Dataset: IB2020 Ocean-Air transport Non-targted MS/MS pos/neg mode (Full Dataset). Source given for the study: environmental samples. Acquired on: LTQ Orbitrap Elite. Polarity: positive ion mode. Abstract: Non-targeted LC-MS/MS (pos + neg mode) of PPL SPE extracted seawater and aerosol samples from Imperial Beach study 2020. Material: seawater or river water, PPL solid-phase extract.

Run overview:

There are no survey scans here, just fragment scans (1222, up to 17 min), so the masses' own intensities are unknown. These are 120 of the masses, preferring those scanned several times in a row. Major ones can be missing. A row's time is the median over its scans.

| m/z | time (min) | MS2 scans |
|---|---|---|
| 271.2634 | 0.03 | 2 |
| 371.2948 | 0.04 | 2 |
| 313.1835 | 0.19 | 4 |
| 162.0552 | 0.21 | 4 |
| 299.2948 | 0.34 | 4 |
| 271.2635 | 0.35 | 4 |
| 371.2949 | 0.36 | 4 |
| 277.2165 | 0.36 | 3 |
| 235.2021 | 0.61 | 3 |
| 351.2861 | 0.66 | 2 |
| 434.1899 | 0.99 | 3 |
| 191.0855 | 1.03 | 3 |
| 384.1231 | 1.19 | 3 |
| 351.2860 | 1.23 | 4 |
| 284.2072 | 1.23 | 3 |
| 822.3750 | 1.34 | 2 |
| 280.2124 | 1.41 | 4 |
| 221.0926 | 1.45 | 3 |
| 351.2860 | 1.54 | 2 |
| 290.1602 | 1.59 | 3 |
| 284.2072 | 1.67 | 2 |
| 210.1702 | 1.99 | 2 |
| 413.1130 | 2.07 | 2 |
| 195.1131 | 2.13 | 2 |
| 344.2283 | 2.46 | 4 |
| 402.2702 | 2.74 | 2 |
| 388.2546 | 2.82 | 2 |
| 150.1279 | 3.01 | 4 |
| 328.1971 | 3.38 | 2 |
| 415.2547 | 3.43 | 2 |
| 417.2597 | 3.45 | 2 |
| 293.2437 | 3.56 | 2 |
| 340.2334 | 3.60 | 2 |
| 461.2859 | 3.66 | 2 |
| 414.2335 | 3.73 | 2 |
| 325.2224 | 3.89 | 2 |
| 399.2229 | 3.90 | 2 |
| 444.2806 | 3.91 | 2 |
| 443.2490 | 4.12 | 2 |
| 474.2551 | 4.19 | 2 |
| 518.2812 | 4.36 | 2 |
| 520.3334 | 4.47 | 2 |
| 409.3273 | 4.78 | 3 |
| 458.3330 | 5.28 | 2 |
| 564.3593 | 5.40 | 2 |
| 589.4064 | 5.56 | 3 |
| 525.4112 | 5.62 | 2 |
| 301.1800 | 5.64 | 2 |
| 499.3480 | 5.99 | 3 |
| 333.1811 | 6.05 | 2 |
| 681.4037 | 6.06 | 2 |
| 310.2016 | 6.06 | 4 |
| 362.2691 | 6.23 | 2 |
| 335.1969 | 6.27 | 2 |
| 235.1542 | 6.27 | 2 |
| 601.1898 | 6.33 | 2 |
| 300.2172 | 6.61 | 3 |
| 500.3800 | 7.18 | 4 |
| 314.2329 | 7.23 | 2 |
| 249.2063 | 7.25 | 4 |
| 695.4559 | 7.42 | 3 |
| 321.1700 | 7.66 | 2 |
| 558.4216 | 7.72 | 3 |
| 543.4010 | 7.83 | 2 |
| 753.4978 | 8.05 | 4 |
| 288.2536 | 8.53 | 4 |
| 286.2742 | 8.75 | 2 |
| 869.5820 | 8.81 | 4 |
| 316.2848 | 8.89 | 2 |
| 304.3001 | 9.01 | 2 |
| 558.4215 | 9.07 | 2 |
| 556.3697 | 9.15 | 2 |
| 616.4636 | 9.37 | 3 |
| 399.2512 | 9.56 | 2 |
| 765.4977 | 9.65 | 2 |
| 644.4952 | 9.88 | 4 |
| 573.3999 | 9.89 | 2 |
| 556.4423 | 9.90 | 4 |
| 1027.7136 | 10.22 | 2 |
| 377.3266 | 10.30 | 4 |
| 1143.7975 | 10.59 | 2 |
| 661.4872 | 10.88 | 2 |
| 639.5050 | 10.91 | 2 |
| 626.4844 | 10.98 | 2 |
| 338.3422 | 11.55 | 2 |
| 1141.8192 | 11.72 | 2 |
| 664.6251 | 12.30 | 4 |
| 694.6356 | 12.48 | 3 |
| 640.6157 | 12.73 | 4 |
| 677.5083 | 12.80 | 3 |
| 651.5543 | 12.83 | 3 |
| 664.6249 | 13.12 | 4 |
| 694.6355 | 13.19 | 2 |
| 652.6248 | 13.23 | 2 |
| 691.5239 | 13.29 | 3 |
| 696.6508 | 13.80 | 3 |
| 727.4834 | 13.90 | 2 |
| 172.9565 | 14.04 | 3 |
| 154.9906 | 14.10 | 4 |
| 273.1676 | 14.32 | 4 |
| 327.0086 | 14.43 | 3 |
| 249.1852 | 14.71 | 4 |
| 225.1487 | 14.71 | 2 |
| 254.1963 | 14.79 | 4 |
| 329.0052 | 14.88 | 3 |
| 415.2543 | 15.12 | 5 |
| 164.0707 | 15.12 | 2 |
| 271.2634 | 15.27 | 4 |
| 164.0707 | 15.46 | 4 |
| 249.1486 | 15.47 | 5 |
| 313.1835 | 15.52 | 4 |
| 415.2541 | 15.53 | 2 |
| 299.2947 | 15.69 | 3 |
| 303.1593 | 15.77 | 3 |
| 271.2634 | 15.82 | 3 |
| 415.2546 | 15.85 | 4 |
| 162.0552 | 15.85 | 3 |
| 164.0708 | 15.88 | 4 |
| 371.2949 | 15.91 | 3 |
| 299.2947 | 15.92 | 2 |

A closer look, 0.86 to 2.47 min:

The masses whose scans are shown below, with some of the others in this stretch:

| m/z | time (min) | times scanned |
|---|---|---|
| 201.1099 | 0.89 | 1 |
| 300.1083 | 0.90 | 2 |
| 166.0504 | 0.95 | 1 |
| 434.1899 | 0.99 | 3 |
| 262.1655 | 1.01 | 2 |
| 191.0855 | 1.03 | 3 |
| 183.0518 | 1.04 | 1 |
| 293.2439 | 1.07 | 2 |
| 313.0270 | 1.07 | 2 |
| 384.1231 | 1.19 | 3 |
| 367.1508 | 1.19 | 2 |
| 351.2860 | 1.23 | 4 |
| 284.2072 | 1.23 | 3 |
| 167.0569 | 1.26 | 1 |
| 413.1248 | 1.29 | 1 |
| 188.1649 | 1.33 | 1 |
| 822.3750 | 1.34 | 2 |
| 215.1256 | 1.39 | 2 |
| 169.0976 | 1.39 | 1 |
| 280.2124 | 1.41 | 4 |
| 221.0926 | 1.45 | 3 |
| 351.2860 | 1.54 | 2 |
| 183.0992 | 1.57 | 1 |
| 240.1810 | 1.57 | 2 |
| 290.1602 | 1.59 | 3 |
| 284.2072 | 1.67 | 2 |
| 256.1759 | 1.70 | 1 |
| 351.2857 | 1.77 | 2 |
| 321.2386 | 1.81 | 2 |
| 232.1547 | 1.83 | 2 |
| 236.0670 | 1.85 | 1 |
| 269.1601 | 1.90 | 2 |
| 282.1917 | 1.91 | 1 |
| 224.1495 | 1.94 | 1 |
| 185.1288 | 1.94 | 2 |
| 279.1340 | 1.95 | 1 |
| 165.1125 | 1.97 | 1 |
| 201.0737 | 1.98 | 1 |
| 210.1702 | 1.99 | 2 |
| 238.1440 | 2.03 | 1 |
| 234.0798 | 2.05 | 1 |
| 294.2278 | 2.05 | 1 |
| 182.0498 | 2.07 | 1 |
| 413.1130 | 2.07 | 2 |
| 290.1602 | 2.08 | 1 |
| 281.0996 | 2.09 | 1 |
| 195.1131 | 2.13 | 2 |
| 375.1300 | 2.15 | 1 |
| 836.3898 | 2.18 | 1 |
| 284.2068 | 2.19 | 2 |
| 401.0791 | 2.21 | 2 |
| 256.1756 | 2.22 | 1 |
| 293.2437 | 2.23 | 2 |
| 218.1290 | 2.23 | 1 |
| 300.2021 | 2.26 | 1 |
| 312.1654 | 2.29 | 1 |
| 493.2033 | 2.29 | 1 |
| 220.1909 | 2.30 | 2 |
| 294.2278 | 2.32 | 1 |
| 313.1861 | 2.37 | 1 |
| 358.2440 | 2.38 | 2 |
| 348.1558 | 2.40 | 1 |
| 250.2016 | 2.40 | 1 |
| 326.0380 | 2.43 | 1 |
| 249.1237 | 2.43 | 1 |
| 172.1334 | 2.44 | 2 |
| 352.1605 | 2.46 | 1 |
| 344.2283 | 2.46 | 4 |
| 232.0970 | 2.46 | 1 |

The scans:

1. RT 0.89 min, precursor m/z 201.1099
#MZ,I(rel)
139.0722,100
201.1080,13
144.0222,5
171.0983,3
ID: Tentative formulas, best first: C8H18NaO4+, score 0.13. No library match.

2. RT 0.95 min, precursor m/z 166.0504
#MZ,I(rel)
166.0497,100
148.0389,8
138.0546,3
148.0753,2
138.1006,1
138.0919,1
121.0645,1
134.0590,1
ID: Tentative composition C8H8NO3+.
Ranked candidates for C8H7NO3 [M+H]+:
  6% Formylanthranilic acid, O=CNc1ccccc1C(=O)O
  4% 2-Hydroxy-4H-benzo[1,4]oxazin-3-one, O=C1Nc2ccccc2OC1O
  90% something else
Assigned peaks:
  166.0497: precursor
  148.0389: C8H6NO2+
  138.0546: C7H8NO2+

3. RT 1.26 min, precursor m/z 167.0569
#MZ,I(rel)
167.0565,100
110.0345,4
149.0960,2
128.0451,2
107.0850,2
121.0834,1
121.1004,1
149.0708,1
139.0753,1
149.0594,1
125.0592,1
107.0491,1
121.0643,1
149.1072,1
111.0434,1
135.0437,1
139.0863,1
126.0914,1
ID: Tentatively 1-Methylxanthine, Cn1c(=O)[nH]c2nc[nH]c2c1=O (C6H6N4O2, [M+H]+).

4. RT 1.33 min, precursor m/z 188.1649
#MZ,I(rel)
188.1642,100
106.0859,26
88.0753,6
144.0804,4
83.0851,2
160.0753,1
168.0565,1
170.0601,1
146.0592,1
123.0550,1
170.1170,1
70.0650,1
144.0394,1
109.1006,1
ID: Tentatively Cyclohexyldiethanolamine, OCCN(CCO)C1CCCCC1 (C10H21NO2, [M+H]+). Likely class: Organonitrogen compounds.
Ranked candidates for C10H21NO2 [M+H]+:
  65% Cyclohexyldiethanolamine, OCCN(CCO)C1CCCCC1
  35% something else
Assigned peaks:
  188.1642: precursor
  106.0859: C4H12NO2+
  88.0753: C4H10NO+
  83.0851: C6H11+

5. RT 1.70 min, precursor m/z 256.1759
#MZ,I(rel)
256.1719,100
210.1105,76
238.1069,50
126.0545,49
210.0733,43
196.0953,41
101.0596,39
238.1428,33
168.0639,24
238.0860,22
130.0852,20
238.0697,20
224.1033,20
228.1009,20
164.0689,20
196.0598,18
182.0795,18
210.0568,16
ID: Tentative composition C10H26NO6+. Another ion of the same compound would help confirm this.

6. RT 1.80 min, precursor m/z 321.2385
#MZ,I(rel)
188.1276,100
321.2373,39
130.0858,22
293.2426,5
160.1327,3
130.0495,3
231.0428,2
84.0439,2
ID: Ion C15H33N2O5+, likely [M+H]+ of C15H32N2O5; structure open.
Assigned peaks:
  321.2373: precursor
  293.2426: C14H33N2O4+
  188.1276: C9H18NO3+
  130.0858: C6H12NO2+

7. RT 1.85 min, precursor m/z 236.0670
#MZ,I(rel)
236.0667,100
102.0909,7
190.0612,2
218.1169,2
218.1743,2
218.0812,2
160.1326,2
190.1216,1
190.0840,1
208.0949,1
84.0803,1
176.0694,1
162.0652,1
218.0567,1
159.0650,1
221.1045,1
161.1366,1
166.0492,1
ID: Tentative composition C10H10N3O4+. This spectrum alone may not be enough to confirm it.

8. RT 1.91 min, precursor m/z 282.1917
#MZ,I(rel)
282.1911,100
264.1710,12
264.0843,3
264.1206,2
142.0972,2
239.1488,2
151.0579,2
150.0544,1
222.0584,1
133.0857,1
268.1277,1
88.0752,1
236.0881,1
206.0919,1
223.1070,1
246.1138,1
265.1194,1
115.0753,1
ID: Tentative composition C12H28NO6+. Another ion of the same compound would help confirm this.

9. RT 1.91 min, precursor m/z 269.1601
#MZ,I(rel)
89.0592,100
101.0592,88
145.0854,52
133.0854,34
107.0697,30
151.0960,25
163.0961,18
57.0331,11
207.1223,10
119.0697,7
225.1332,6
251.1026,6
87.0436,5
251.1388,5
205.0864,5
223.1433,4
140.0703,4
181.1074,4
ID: Tentative formulas, best first: C11H25O7+, score 0.73. The first would be C11H24O7 as [M+H]+. If C11H25O7+: assigned ions: 225.1332 C9H21O6+, 207.1223 C9H19O5+, 181.1074 C7H17O5+, 163.0961 C7H15O4+, 151.0960 C6H15O4+, 145.0854 C7H13O3+, 133.0854 C6H13O3+, 119.0697 C5H11O3+, 107.0697 C4H11O3+, 101.0592 C5H9O2+, 89.0592 C4H9O2+, 87.0436 C4H7O2+, 57.0331 C3H5O+. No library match.

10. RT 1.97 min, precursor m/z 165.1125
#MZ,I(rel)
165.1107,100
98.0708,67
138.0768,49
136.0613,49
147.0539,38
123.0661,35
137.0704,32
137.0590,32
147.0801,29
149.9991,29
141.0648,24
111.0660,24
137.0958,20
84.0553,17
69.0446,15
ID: Ion formula C7H17O4+; adduct and structure open. This scan alone may not settle the call.

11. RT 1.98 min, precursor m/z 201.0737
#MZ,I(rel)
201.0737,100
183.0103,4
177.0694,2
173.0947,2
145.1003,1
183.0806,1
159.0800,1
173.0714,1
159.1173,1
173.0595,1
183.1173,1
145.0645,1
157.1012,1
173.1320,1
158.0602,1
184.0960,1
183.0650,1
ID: Formula: undetermined. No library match.

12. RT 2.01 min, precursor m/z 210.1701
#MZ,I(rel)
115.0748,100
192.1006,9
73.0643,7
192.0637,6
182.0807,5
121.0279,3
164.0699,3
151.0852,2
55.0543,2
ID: Formula: undetermined. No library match.

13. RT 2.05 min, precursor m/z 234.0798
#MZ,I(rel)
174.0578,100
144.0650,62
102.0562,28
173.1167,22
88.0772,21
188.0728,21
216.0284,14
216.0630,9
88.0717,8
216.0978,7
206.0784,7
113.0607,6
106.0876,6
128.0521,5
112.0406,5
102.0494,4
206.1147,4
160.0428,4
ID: Precursor loses CH2O2 to 188.0728, C2H4O2 to 174.0578. Fragments with one fitting formula: 144.0650 C6H10NO3+. Tentative formulas, best first: C9H16NO4S+, score 0.36. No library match.

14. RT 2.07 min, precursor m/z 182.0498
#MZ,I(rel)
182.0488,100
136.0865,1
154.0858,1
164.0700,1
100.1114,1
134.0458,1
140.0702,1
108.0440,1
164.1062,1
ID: Tentative composition C6H8N5S+. This spectrum alone may not be enough to confirm it.

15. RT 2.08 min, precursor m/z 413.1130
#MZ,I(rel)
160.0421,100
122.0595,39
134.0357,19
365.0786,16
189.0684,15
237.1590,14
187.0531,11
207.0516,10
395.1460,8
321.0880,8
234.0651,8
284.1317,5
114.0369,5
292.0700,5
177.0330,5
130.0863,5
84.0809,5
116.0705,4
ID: Tentative formulas, best first: C16H21N4O7S+, score 0.63. The first would be C16H20N4O7S as [M+H]+. If C16H21N4O7S+: assigned product ions: 237.1590 C13H21N2O2+, 234.0651 C14H8N3O+, 160.0421 C6H10NO2S+, 130.0863 C6H12NO2+, 122.0595 C7H8NO+, 116.0705 C5H10NO2+, 114.0369 C5H8NS+, 84.0809 C5H10N+. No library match.

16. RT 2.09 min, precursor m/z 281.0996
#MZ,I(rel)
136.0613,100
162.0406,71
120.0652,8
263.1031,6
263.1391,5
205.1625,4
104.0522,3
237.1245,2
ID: Tentatively 3-hydroxy-2-(7H-purin-6-ylcarbamoylamino)butanoic acid, CC(O)C(NC(=O)Nc1ncnc2nc[nH]c12)C(=O)O (C10H12N6O4, [M+H]+).
Ranked candidates for C10H12N6O4 [M+H]+:
  65% 3-hydroxy-2-(7H-purin-6-ylcarbamoylamino)butanoic acid, CC(O)C(NC(=O)Nc1ncnc2nc[nH]c12)C(=O)O
  35% something else
Assigned peaks:
  162.0406: C6H4N5O+
  136.0613: C5H6N5+
  120.0652: C4H10NO3+

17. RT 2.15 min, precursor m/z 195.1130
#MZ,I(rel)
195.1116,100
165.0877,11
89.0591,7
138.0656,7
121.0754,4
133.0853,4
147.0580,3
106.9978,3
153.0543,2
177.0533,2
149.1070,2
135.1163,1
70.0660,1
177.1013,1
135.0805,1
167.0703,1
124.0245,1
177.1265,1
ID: Ion C10H15N2O2+, likely [M+H]+ of C10H14N2O2; structure open.

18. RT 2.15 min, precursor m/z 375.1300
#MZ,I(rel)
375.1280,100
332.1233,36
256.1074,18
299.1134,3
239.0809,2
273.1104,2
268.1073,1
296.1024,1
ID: Ion C17H19N4O6+, likely [M+H]+ of C17H18N4O6; structure open. Likely class: Indoles and derivatives.
Assigned peaks:
  375.1280: precursor
  332.1233: C16H18N3O5+
  299.1134: C15H15N4O3+
  256.1074: C14H14N3O2+
  239.0809: C14H11N2O2+

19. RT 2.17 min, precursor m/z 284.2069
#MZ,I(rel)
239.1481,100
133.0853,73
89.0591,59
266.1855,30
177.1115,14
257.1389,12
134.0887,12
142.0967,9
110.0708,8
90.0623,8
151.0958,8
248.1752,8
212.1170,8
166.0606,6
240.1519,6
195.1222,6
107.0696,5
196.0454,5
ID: Tentative composition C12H30NO6+.
Assigned peaks:
  239.1481: C10H23O6+
  195.1222: C8H19O5+
  151.0958: C6H15O4+
  133.0853: C6H13O3+
  107.0696: C4H11O3+
  89.0591: C4H9O2+

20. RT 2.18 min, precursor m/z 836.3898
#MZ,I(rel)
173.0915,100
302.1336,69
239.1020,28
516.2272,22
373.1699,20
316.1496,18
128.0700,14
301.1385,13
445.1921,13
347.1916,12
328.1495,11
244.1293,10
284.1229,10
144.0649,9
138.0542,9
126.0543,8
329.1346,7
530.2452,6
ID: Ion C34H58N7O17+, likely [M+H]+ of C34H57N7O17; structure open. Likely class: Carboxylic acids and derivatives.
Assigned peaks:
  445.1921: C18H29N4O9+
  347.1916: C14H27N4O6+
  329.1346: C15H17N6O3+
  302.1336: C12H20N3O6+
  301.1385: C13H21N2O6+
  284.1229: C12H18N3O5+
  244.1293: C11H14N7+
  239.1020: C11H15N2O4+
  173.0915: C7H13N2O3+
  144.0649: C6H10NO3+
  138.0542: C7H8NO2+
  128.0700: C6H10NO2+
  126.0543: C6H8NO2+

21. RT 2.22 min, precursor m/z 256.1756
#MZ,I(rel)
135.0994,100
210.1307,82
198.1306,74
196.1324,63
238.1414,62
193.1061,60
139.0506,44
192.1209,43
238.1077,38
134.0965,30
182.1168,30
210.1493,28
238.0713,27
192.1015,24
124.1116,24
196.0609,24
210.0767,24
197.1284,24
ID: Formula: undetermined. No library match.

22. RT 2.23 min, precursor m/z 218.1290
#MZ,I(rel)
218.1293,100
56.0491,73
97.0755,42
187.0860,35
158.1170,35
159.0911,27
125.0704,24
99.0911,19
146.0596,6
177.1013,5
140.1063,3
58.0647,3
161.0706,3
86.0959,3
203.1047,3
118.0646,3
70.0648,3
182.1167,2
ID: [M+H]+ of C12H15N3O, probably Noramidopyrine, CNc1c(C)n(C)n(-c2ccccc2)c1=O. Likely class: Azoles.
Ranked candidates for C12H15N3O [M+H]+:
  80% Noramidopyrine, CNc1c(C)n(C)n(-c2ccccc2)c1=O
  20% something else
Assigned peaks:
  218.1293: precursor
  187.0860: C11H11N2O+
  177.1013: C10H13N2O+
  159.0911: C10H11N2+
  146.0596: C9H8NO+
  140.1063: C8H14NO+
  125.0704: C6H9N2O+
  99.0911: C5H11N2+
  97.0755: C5H9N2+
  56.0491: C3H6N+

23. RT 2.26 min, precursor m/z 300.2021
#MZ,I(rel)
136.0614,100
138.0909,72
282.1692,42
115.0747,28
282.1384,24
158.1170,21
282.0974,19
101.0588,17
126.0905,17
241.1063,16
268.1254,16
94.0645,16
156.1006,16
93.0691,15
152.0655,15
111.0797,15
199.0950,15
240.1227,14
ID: Tentative composition C12H30NO7+.

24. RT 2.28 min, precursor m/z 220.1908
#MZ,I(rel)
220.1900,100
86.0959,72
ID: Ion C11H26NO3+, likely [M+H]+ of C11H25NO3; structure open.
Assigned peaks:
  220.1900: precursor
  86.0959: C5H12N+

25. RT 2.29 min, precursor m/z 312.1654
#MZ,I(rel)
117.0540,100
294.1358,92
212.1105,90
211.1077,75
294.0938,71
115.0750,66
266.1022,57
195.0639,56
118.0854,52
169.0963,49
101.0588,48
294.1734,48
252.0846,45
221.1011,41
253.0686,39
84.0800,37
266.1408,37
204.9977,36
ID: Tentative composition C12H26NO8+. This scan alone may not settle the call.

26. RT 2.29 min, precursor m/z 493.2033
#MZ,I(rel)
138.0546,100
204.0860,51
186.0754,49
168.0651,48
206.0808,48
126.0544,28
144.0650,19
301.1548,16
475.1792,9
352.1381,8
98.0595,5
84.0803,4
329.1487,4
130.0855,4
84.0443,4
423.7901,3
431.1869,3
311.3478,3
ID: Ion C20H33N2O12+, likely [M+H]+ of C20H32N2O12; structure open. This scan alone may not settle the call.
Assigned peaks:
  352.1381: C17H22NO7+
  329.1487: C18H21N2O4+
  206.0808: C11H12NO3+
  204.0860: C8H14NO5+
  186.0754: C8H12NO4+
  168.0651: C8H10NO3+
  144.0650: C6H10NO3+
  138.0546: C7H8NO2+
  126.0544: C6H8NO2+
  98.0595: C5H8NO+
  84.0803: C5H10N+

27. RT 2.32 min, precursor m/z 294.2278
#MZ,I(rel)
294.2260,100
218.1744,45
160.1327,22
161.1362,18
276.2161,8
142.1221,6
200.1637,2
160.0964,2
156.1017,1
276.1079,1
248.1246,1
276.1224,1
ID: Ion C14H32NO5+, likely [M+H]+ of C14H31NO5; structure open.
Assigned peaks:
  294.2260: precursor
  276.2161: C14H30NO4+
  218.1744: C11H24NO3+
  200.1637: C11H22NO2+
  160.1327: C8H18NO2+
  160.0964: C7H14NO3+
  142.1221: C8H16NO+

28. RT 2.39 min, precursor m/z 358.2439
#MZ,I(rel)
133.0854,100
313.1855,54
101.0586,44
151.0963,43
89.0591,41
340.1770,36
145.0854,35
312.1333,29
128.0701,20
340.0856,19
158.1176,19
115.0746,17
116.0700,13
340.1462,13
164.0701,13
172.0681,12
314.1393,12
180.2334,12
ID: Ion C15H36NO8+, likely [M+NH4]+ of C15H32O8; structure open. This scan alone may not settle the call.
Assigned peaks:
  313.1855: C13H29O8+
  164.0701: C9H10NO2+
  158.1176: C8H16NO2+
  151.0963: C6H15O4+
  145.0854: C7H13O3+
  133.0854: C6H13O3+
  115.0746: C6H11O2+
  101.0586: C5H9O2+
  89.0591: C4H9O2+

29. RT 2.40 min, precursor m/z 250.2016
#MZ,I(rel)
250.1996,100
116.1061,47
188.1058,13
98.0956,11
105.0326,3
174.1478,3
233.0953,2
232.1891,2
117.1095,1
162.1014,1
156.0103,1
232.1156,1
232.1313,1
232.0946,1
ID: Ion C12H28NO4+, likely [M+H]+ of C12H27NO4; structure open.
Assigned peaks:
  250.1996: precursor
  174.1478: C9H20NO2+
  116.1061: C6H14NO+
  98.0956: C6H12N+

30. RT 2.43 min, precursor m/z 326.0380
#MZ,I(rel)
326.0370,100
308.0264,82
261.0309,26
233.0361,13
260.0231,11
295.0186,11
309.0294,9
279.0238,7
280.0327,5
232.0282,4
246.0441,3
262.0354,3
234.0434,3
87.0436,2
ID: [M+H]+ of C11H11N5O3S2, probably Urothion, CSc1c(C(O)CO)sc2nc3nc(N)[nH]c(=O)c3nc12.
Ranked candidates for C11H11N5O3S2 [M+H]+:
  77% Urothion, CSc1c(C(O)CO)sc2nc3nc(N)[nH]c(=O)c3nc12
  23% something else
Assigned peaks:
  326.0370: precursor
  308.0264: C11H10N5O2S2+
  295.0186: C10H9N5O2S2+•
  261.0309: C10H7N5O2S+•
  260.0231: C10H6N5O2S+
  232.0282: C9H6N5OS+

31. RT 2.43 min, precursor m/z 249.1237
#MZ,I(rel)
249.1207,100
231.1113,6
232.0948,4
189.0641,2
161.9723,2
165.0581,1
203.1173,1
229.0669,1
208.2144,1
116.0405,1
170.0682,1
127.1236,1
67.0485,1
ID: Precursor loses H2O to 231.1113, CH2O2 to 203.1173. Formula: undetermined. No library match.

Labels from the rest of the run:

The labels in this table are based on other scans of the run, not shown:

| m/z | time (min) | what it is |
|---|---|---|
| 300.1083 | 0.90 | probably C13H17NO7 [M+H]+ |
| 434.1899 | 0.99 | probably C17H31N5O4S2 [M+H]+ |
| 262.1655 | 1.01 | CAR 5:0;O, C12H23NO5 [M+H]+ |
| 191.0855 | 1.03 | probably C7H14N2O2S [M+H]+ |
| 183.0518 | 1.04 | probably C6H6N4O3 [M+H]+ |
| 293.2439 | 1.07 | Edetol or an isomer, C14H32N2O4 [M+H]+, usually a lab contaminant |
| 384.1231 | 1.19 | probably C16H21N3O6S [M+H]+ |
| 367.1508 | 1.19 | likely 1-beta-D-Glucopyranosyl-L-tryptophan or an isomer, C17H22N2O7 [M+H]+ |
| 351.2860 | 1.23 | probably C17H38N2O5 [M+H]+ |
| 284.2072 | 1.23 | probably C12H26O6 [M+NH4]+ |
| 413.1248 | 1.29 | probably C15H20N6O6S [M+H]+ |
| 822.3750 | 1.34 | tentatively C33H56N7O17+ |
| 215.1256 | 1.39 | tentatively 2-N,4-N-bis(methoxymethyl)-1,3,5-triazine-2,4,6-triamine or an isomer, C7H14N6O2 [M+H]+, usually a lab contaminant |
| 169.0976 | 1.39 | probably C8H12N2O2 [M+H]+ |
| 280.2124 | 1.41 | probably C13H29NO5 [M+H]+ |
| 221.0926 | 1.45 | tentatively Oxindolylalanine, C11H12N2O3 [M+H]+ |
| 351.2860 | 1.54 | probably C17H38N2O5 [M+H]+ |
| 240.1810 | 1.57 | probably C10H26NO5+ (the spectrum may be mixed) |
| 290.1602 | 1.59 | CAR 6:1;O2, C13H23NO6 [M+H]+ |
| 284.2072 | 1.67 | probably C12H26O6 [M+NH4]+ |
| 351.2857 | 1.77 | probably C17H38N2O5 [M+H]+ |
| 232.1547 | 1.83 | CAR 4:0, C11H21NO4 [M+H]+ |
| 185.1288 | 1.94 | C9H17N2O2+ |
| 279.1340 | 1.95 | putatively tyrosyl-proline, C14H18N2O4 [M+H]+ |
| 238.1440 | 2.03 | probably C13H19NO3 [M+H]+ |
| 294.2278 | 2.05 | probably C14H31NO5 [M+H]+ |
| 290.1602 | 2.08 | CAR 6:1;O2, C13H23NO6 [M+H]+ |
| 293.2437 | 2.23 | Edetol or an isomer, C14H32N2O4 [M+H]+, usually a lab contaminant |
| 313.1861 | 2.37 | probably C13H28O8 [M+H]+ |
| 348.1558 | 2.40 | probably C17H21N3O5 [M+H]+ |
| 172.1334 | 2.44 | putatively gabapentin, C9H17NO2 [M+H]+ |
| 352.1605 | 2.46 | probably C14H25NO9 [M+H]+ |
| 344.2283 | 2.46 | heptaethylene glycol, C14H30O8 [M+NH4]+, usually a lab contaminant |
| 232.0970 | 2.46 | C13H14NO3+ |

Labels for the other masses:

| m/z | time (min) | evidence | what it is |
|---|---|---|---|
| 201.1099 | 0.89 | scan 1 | unlabelled |
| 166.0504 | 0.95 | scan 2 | tentatively C8H8NO3+ |
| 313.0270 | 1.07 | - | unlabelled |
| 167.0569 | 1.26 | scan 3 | tentatively 1-Methylxanthine, C6H6N4O2 [M+H]+ |
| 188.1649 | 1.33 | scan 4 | tentatively Cyclohexyldiethanolamine, C10H21NO2 [M+H]+, usually a lab contaminant |
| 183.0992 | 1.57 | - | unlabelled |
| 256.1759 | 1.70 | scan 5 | tentatively C10H26NO6+, in a PEG-type series, so probably a contaminant |
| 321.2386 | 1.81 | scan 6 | probably C15H32N2O5 [M+H]+ |
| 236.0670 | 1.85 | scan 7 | tentatively C10H10N3O4+ |
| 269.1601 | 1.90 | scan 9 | unlabelled |
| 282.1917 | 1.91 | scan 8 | tentatively C12H28NO6+ |
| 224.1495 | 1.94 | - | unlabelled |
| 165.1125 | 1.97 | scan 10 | probably C7H17O4+ |
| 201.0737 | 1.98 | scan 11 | unlabelled |
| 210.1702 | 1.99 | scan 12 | unlabelled |
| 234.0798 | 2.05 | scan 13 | unlabelled |
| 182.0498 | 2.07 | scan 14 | tentatively C6H8N5S+ |
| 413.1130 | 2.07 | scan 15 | unlabelled |
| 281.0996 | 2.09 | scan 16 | tentatively 3-hydroxy-2-(7H-purin-6-ylcarbamoylamino)butanoic acid, C10H12N6O4 [M+H]+ |
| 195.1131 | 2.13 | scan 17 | probably C10H14N2O2 [M+H]+ |
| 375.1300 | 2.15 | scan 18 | probably C17H18N4O6 [M+H]+ |
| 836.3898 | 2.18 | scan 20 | probably C34H57N7O17 [M+H]+ |
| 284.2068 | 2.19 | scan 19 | tentatively C12H30NO6+ |
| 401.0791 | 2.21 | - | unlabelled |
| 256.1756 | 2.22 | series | likely a PEG-type polymer or detergent, one of a series 44.026 Da apart in neutral mass |
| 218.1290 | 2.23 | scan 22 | likely Noramidopyrine, C12H15N3O [M+H]+ |
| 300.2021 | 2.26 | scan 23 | tentatively C12H30NO7+, in a PEG-type series, so probably a contaminant |
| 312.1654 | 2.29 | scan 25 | tentatively C12H26NO8+ |
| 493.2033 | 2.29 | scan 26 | probably C20H32N2O12 [M+H]+ |
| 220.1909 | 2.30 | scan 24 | probably C11H25NO3 [M+H]+ |
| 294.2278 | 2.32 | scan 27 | probably C14H31NO5 [M+H]+ |
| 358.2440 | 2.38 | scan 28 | probably C15H32O8 [M+NH4]+ |
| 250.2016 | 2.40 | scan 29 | probably C12H27NO4 [M+H]+ |
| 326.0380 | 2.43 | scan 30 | likely Urothion, C11H11N5O3S2 [M+H]+ |
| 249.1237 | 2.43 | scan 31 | unlabelled |